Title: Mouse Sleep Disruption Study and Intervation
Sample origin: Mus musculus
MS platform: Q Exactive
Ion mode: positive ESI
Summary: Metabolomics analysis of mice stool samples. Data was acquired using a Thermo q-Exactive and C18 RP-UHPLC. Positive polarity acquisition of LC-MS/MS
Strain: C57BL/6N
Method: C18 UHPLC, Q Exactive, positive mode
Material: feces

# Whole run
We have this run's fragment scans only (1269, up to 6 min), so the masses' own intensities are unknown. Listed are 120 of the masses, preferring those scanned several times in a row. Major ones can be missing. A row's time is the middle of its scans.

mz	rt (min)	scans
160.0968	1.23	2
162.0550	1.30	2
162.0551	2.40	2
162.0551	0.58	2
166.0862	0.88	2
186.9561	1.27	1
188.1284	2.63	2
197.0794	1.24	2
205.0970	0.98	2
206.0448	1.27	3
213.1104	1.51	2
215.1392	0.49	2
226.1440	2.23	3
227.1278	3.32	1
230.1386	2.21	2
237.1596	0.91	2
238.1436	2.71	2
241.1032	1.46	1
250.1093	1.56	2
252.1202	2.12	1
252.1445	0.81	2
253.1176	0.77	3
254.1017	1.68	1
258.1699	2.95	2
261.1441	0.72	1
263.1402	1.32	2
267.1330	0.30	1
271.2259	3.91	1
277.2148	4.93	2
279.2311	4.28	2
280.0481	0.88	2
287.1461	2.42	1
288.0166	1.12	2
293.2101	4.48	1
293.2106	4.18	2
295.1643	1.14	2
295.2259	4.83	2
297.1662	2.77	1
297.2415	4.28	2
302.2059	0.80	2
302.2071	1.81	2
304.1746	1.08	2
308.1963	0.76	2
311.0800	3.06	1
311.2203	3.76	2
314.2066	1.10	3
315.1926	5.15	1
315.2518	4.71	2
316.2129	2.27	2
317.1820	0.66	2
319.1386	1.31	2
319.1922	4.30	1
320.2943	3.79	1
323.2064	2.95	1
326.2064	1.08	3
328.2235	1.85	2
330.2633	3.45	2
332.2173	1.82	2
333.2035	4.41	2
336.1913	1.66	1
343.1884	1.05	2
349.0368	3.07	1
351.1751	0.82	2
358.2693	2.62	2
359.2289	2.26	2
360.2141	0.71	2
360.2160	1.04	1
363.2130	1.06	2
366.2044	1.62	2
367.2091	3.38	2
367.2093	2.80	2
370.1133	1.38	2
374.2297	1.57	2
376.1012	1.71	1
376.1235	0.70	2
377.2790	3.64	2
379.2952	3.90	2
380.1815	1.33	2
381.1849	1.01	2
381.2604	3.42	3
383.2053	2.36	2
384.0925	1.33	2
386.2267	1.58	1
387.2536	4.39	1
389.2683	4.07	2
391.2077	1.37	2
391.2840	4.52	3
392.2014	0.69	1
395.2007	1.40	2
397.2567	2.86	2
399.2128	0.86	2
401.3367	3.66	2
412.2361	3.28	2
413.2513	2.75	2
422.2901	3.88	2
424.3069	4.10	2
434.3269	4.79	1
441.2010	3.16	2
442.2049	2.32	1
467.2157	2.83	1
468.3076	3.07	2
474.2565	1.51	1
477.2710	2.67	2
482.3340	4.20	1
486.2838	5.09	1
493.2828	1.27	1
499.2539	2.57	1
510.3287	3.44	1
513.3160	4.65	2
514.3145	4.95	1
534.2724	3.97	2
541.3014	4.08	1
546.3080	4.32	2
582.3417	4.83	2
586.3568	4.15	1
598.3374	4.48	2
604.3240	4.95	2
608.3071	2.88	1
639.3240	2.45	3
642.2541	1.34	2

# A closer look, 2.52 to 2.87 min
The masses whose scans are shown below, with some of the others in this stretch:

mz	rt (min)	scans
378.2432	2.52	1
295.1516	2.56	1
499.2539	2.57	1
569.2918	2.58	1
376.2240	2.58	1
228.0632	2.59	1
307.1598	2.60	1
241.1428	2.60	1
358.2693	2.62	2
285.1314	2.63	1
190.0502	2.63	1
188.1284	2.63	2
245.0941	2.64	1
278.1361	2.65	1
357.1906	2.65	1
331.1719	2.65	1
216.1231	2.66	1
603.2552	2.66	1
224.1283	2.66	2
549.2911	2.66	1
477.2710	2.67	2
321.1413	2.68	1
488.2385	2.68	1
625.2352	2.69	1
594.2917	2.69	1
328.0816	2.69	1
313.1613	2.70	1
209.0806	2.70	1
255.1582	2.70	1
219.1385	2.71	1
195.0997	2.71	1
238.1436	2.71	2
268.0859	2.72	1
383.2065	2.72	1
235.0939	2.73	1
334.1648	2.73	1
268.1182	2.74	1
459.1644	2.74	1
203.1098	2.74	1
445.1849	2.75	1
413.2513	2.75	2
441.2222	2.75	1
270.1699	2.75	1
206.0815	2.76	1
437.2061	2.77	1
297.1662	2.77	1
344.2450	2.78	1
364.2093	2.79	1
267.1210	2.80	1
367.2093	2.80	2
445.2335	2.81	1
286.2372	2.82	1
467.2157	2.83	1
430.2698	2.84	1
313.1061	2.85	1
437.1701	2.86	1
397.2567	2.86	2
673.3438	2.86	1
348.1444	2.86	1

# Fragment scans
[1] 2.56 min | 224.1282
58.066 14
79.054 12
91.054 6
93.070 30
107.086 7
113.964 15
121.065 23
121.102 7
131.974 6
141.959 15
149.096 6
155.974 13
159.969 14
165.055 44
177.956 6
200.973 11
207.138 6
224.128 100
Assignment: Composition C12H18NO3+; not identified further.
Peaks: 224.128 C12H18NO3+ precursor; 165.055 C9H9O3+ (C3H9N lost); 149.096 C10H13O+ (C2H5NO2 lost); 121.102 C9H13+; 121.065 C8H9O+; 107.086 C8H11+; 93.070 C7H9+; 91.054 C7H7+; 79.054 C6H7+; 58.066 C3H8N+

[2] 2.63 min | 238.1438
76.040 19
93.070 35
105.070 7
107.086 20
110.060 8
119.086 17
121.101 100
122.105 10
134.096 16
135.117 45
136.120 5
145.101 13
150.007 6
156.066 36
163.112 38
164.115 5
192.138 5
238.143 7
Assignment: Composition C13H20NO3+; not identified further.
Peaks: 238.143 C13H20NO3+ precursor; 192.138 C12H18NO+ (CH2O2 lost); 163.112 C11H15O+ (C2H5NO2 lost); 156.066 C7H10NO3+ (C6H10 lost); 145.101 C11H13+ (C2H7NO3 lost); 135.117 C10H15+; 134.096 C9H12N+; 121.101 C9H13+; 119.086 C9H11+; 110.060 C6H8NO+; 107.086 C8H11+; 105.070 C8H9+; 93.070 C7H9+; 76.040 C2H6NO2+

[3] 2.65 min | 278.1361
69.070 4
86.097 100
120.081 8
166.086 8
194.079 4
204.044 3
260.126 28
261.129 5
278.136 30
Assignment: Formula candidates: C13H21NNaO4+, score 0.43. Neutral losses: H2O to 260.126. Small ions: 120.081 C8H10N+, 86.097 C5H12N+.

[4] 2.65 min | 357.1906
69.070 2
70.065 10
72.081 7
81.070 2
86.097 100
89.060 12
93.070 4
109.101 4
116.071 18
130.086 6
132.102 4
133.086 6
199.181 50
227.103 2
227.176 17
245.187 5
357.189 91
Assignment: Small ions: 116.071 C5H10NO2+, 89.060 C4H9O2+, 86.097 C5H12N+, 72.081 C4H10N+, 70.065 C4H8N+.

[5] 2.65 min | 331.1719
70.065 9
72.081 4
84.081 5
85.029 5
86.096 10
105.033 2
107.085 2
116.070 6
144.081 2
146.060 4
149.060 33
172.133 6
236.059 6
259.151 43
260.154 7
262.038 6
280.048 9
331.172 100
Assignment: Small ions: 144.081 C10H10N+, 116.070 C5H10NO2+, 86.096 C5H12N+, 85.029 C4H5O2+, 84.081 C5H10N+, 72.081 C4H10N+, 70.065 C4H8N+.

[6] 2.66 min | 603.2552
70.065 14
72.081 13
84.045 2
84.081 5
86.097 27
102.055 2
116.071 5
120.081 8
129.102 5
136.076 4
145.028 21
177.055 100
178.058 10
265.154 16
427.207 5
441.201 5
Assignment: C30H39N2O11+; most likely C30H38N2O11 as [M+H]+. No structure assigned. This scan alone may not settle the call.
Peaks: 441.201 C24H29N2O6+; 427.207 C20H31N2O8+; 265.154 C14H21N2O3+; 177.055 C10H9O3+; 145.028 C9H5O2+; 129.102 C6H13N2O+; 120.081 C8H10N+; 116.071 C5H10NO2+; 86.097 C5H12N+; 84.081 C5H10N+; 72.081 C4H10N+; 70.065 C4H8N+
Ranked candidates for C30H38N2O11 [M+H]+: COc1cc(C=CC(=O)NCCCCNC(=O)C=Cc2ccc(OC3OC(CO)C(O)C(O)C3O)c(OC)c2)ccc1O (in silico) (0.14); other (0.86)

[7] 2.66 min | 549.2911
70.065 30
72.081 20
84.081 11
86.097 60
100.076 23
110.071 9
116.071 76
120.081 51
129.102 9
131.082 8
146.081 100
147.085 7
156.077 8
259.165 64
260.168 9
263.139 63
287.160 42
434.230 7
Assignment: C27H41N4O8+; most likely C27H40N4O8 as [M+H]+. No structure assigned.
Peaks: 434.230 C22H32N3O6+; 287.160 C13H23N2O5+; 263.139 C14H19N2O3+; 259.165 C12H23N2O4+; 156.077 C6H10N3O2+; 146.081 C6H12NO3+; 131.082 C5H11N2O2+; 129.102 C6H13N2O+; 120.081 C8H10N+; 116.071 C5H10NO2+; 110.071 C5H8N3+; 100.076 C5H10NO+; 86.097 C5H12N+; 84.081 C5H10N+; 72.081 C4H10N+; 70.065 C4H8N+

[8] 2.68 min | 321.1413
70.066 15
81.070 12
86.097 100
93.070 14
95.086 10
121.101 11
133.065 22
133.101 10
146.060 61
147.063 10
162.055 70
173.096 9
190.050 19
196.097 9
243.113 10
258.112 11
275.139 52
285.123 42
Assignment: Small ions: 133.101 C10H13+, 121.101 C9H13+, 95.086 C7H11+, 93.070 C7H9+, 86.097 C5H12N+, 81.070 C6H9+, 70.066 C4H8N+.

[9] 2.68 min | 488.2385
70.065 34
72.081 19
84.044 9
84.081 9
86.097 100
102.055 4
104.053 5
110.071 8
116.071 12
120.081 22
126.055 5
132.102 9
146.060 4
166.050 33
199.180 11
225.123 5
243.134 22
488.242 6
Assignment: Best ion formula, uncertain: C25H34N3O7+. Another ion of the same compound would help confirm this.
Peaks: 488.242 C25H34N3O7+ precursor; 243.134 C11H19N2O4+; 225.123 C11H17N2O3+; 199.180 C11H23N2O+; 166.050 C8H8NO3+; 146.060 C9H8NO+; 132.102 C6H14NO2+; 126.055 C6H8NO2+; 120.081 C8H10N+; 116.071 C5H10NO2+; 110.071 C5H8N3+; 102.055 C4H8NO2+; 86.097 C5H12N+; 84.081 C5H10N+; 84.044 C4H6NO+; 72.081 C4H10N+; 70.065 C4H8N+

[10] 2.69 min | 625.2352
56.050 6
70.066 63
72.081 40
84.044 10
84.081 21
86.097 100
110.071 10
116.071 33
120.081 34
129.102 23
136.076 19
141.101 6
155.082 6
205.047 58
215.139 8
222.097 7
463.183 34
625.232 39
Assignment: Comes out with scan 6, and the two masses fit one molecule, C30H38N2O11, as [M+H]+ there and [M+Na]+ here. So this ion is probably C30H38N2NaO11+.
Peaks: 625.232 C30H38N2NaO11+ precursor; 463.183 C24H28N2NaO6+; 222.097 C8H16NO6+; 205.047 C9H10NaO4+; 155.082 C7H11N2O2+; 141.101 C7H13N2O+; 136.076 C8H10NO+; 129.102 C6H13N2O+; 120.081 C8H10N+; 116.071 C5H10NO2+; 86.097 C5H12N+; 84.081 C5H10N+; 84.044 C4H6NO+; 72.081 C4H10N+; 70.066 C4H8N+; 56.050 C3H6N+

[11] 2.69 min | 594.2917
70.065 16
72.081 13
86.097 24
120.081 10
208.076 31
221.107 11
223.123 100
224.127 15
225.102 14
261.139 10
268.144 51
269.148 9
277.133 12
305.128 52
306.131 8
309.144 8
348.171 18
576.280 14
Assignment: Best ion formula, uncertain: C31H40N5O7+.
Peaks: 576.280 C31H38N5O6+ (H2O lost); 348.171 C21H22N3O2+; 309.144 C15H21N2O5+; 305.128 C19H17N2O2+; 277.133 C18H17N2O+; 268.144 C16H18N3O+; 261.139 C18H17N2+; 225.102 C14H13N2O+; 223.123 C15H15N2+; 221.107 C15H13N2+; 208.076 C14H10NO+; 120.081 C8H10N+; 86.097 C5H12N+; 72.081 C4H10N+; 70.065 C4H8N+

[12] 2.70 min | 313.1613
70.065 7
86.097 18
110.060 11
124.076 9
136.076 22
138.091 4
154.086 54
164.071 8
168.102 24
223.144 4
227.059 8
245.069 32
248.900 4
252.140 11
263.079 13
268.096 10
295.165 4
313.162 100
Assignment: Small ions: 86.097 C5H12N+, 70.065 C4H8N+.

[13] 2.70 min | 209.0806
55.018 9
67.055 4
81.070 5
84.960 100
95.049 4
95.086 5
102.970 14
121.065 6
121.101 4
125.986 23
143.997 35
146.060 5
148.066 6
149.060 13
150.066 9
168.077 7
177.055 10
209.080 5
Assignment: Composition C11H13O4+; not identified further. This scan alone may not settle the call. Much of the strong signal is not assigned to this ion.

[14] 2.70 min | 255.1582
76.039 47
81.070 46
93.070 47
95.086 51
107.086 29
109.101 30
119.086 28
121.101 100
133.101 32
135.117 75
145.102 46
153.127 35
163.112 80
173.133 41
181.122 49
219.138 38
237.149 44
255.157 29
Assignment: C14H23O4+; most likely C14H22O4 as [M+H]+. No structure assigned.
Peaks: 255.157 C14H23O4+ precursor; 237.149 C14H21O3+ (H2O lost); 219.138 C14H19O2+ (2 H2O lost); 181.122 C11H17O2+ (C3H6O2 lost); 173.133 C13H17+; 163.112 C11H15O+ (C3H8O3 lost); 153.127 C10H17O+; 145.102 C11H13+; 135.117 C10H15+; 133.101 C10H13+; 121.101 C9H13+; 119.086 C9H11+; 109.101 C8H13+; 107.086 C8H11+; 95.086 C7H11+; 93.070 C7H9+; 81.070 C6H9+

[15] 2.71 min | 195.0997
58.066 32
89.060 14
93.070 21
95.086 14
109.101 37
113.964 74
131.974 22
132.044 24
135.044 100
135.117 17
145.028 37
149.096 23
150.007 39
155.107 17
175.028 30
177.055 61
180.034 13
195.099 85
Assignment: Small ions: 135.117 C10H15+, 109.101 C8H13+, 95.086 C7H11+, 93.070 C7H9+, 89.060 C4H9O2+, 58.066 C3H8N+.

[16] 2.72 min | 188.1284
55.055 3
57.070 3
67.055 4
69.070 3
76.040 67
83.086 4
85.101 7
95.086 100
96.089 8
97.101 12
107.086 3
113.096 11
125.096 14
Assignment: C9H18NO3+; most likely C9H17NO3 as [M+H]+. No structure assigned. Likely class: Carboxylic acids and derivatives.
Peaks: 125.096 C8H13O+ (CH5NO2 lost); 113.096 C7H13O+ (C2H5NO2 lost); 97.101 C7H13+ (C2H5NO3 lost); 95.086 C7H11+ (C2H7NO3 lost); 85.101 C6H13+; 76.040 C2H6NO2+; 67.055 C5H7+
Ranked candidates for C9H17NO3 [M+H]+: N-Heptanoylglycine, CCCCCCC(=O)NCC(=O)O (0.47); 4-methylhexanoylglycine, CCC(C)CCC(=O)NCC(=O)O (0.14); CC(C)CCCC(=O)NCC(=O)O (in silico) (0.04); other (0.35)

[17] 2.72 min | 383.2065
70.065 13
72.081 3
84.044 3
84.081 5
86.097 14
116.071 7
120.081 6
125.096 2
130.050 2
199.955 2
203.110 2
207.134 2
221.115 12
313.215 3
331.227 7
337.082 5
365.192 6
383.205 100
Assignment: Formula candidates: C21H27N4O3+, score 0.17. Small ions: 130.050 C5H8NO3+, 120.081 C8H10N+, 116.071 C5H10NO2+, 86.097 C5H12N+, 84.081 C5H10N+, 84.044 C4H6NO+, 72.081 C4H10N+, 70.065 C4H8N+.

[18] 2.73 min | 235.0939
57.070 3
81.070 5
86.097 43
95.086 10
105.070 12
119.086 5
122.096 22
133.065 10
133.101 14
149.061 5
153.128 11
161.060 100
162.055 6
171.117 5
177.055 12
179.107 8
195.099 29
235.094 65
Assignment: Small ions: 133.101 C10H13+, 119.086 C9H11+, 105.070 C8H9+, 95.086 C7H11+, 86.097 C5H12N+, 81.070 C6H9+.

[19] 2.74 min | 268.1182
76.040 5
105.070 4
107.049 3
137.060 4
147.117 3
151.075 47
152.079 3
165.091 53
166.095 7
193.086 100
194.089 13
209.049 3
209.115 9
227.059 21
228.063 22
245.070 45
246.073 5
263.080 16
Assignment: Formula candidates: C13H18NO5+, score 0.20. Neutral losses: C2H5NO2 to 193.086.

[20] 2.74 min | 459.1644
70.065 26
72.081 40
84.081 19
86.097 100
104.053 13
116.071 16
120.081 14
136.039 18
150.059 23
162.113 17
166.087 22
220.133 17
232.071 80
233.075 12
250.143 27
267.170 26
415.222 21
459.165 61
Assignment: Small ions: 120.081 C8H10N+, 116.071 C5H10NO2+, 86.097 C5H12N+, 84.081 C5H10N+, 72.081 C4H10N+, 70.065 C4H8N+.

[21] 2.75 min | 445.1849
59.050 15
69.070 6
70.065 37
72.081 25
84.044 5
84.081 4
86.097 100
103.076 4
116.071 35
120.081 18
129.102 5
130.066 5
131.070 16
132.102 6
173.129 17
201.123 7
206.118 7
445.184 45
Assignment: Best ion formula, uncertain: C25H25N4O4+. Another ion of the same compound would help confirm this.
Peaks: 445.184 C25H25N4O4+ precursor; 206.118 C12H16NO2+; 201.123 C9H17N2O3+; 132.102 C6H14NO2+; 131.070 C6H11O3+; 130.066 C9H8N+; 129.102 C6H13N2O+; 120.081 C8H10N+; 116.071 C5H10NO2+; 103.076 C5H11O2+; 86.097 C5H12N+; 84.081 C5H10N+; 84.044 C4H6NO+; 72.081 C4H10N+; 70.065 C4H8N+; 69.070 C5H9+; 59.050 C3H7O+

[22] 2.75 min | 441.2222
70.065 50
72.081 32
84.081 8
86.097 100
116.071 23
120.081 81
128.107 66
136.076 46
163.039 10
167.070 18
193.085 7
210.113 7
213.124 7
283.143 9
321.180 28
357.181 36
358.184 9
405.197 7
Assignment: Best ion formula, uncertain: C21H33N2O8+. Likely class: Carboxylic acids and derivatives.
Peaks: 357.181 C20H25N2O4+; 321.180 C17H25N2O4+; 213.124 C10H17N2O3+; 210.113 C11H16NO3+; 193.085 C11H13O3+; 167.070 C9H11O3+; 163.039 C9H7O3+; 136.076 C8H10NO+; 128.107 C7H14NO+; 120.081 C8H10N+; 116.071 C5H10NO2+; 86.097 C5H12N+; 84.081 C5H10N+; 72.081 C4H10N+; 70.065 C4H8N+

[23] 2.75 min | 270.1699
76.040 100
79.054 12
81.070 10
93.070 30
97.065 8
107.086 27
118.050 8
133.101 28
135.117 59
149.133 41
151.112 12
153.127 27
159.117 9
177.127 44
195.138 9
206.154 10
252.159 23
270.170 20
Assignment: C14H24NO4+; most likely C14H23NO4 as [M+H]+. No structure assigned. Likely class: Carboxylic acids and derivatives.
Peaks: 270.170 C14H24NO4+ precursor; 252.159 C14H22NO3+ (H2O lost); 206.154 C13H20NO+ (CH2O2 + H2O lost); 195.138 C12H19O2+ (C2H5NO2 lost); 177.127 C12H17O+ (C2H7NO3 lost); 159.117 C12H15+; 153.127 C10H17O+; 151.112 C10H15O+; 149.133 C11H17+; 135.117 C10H15+; 133.101 C10H13+; 118.050 C4H8NO3+; 107.086 C8H11+; 97.065 C6H9O+; 93.070 C7H9+; 81.070 C6H9+; 79.054 C6H7+; 76.040 C2H6NO2+
Ranked candidates for C14H23NO4 [M+H]+: CCCCCC1C(=O)CCC1CC(=O)NCC(=O)O (in silico) (0.12); other (0.88)

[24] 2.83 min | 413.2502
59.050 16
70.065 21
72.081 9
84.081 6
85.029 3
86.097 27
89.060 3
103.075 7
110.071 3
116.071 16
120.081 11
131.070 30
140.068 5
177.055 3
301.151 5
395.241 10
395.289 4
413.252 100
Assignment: Neutral losses: H2O to 395.241. Small ions: 120.081 C8H10N+, 116.071 C5H10NO2+, 89.060 C4H9O2+, 86.097 C5H12N+, 85.029 C4H5O2+, 84.081 C5H10N+, 72.081 C4H10N+, 70.065 C4H8N+, 59.050 C3H7O+.

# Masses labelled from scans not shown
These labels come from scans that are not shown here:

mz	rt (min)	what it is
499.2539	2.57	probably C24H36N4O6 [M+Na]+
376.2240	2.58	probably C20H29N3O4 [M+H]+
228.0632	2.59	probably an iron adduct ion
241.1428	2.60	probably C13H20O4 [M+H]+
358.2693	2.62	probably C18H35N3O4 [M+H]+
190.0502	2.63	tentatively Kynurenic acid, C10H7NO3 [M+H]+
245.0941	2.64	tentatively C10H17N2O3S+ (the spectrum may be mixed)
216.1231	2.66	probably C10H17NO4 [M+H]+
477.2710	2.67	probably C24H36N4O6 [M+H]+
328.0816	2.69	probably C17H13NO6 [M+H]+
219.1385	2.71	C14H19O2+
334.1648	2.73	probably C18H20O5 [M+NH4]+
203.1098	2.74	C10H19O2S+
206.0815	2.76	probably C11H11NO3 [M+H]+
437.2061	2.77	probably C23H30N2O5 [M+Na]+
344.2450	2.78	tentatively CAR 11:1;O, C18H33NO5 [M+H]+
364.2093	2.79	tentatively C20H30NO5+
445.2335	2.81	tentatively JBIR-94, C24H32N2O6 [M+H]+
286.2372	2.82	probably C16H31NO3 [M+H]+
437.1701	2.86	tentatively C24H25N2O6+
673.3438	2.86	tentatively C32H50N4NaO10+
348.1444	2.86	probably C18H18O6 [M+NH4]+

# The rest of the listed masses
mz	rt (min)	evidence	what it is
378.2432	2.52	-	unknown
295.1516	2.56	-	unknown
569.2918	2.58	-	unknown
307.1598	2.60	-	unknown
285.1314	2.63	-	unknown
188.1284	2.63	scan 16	probably C9H17NO3 [M+H]+
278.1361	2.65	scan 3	unknown
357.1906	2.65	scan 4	unknown
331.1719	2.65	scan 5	unknown
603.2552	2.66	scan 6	probably C30H38N2O11 [M+H]+
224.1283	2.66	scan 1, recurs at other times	C12H18NO3+ (perhaps background, or a peak's tail)
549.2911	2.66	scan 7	probably C27H40N4O8 [M+H]+
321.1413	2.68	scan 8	unknown
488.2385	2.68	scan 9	tentatively C25H34N3O7+
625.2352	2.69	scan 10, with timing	probably [M+Na]+ of the molecule that gives 603.2552 (C30H38N2O11)
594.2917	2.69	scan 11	tentatively C31H40N5O7+
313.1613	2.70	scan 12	unknown
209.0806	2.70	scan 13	probably C11H13O4+ (the spectrum may be mixed)
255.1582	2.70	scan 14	probably C14H22O4 [M+H]+
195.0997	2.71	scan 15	unknown
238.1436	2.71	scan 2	C13H20NO3+
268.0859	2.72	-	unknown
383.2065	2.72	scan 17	unknown
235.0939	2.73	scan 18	unknown
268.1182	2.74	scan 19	unknown
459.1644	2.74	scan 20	unknown
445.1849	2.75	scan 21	tentatively C25H25N4O4+
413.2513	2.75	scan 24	unknown
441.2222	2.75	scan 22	tentatively C21H33N2O8+
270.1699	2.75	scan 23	probably C14H23NO4 [M+H]+
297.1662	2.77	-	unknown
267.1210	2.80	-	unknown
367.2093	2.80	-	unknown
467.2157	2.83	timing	probably [M+Na]+ of the molecule that gives 445.2335 (tentatively JBIR-94)
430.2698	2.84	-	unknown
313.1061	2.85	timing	probably [M+H-H2O]+ of the molecule that gives 348.1444 (C18H18O6)
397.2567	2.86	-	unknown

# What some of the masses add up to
- At 2.66 min, 2 masses probably come from one molecule, C30H38N2O11: 603.2552 [M+H]+ and 625.2352 [M+Na]+.
- At 2.81 min, 2 masses probably come from one molecule, tentatively JBIR-94 (C24H32N2O6): 445.2335 [M+H]+ and 467.2157 [M+Na]+.
- At 2.86 min, 2 masses probably come from one molecule, C18H18O6: 348.1444 [M+NH4]+ and 313.1061 [M+H-H2O]+.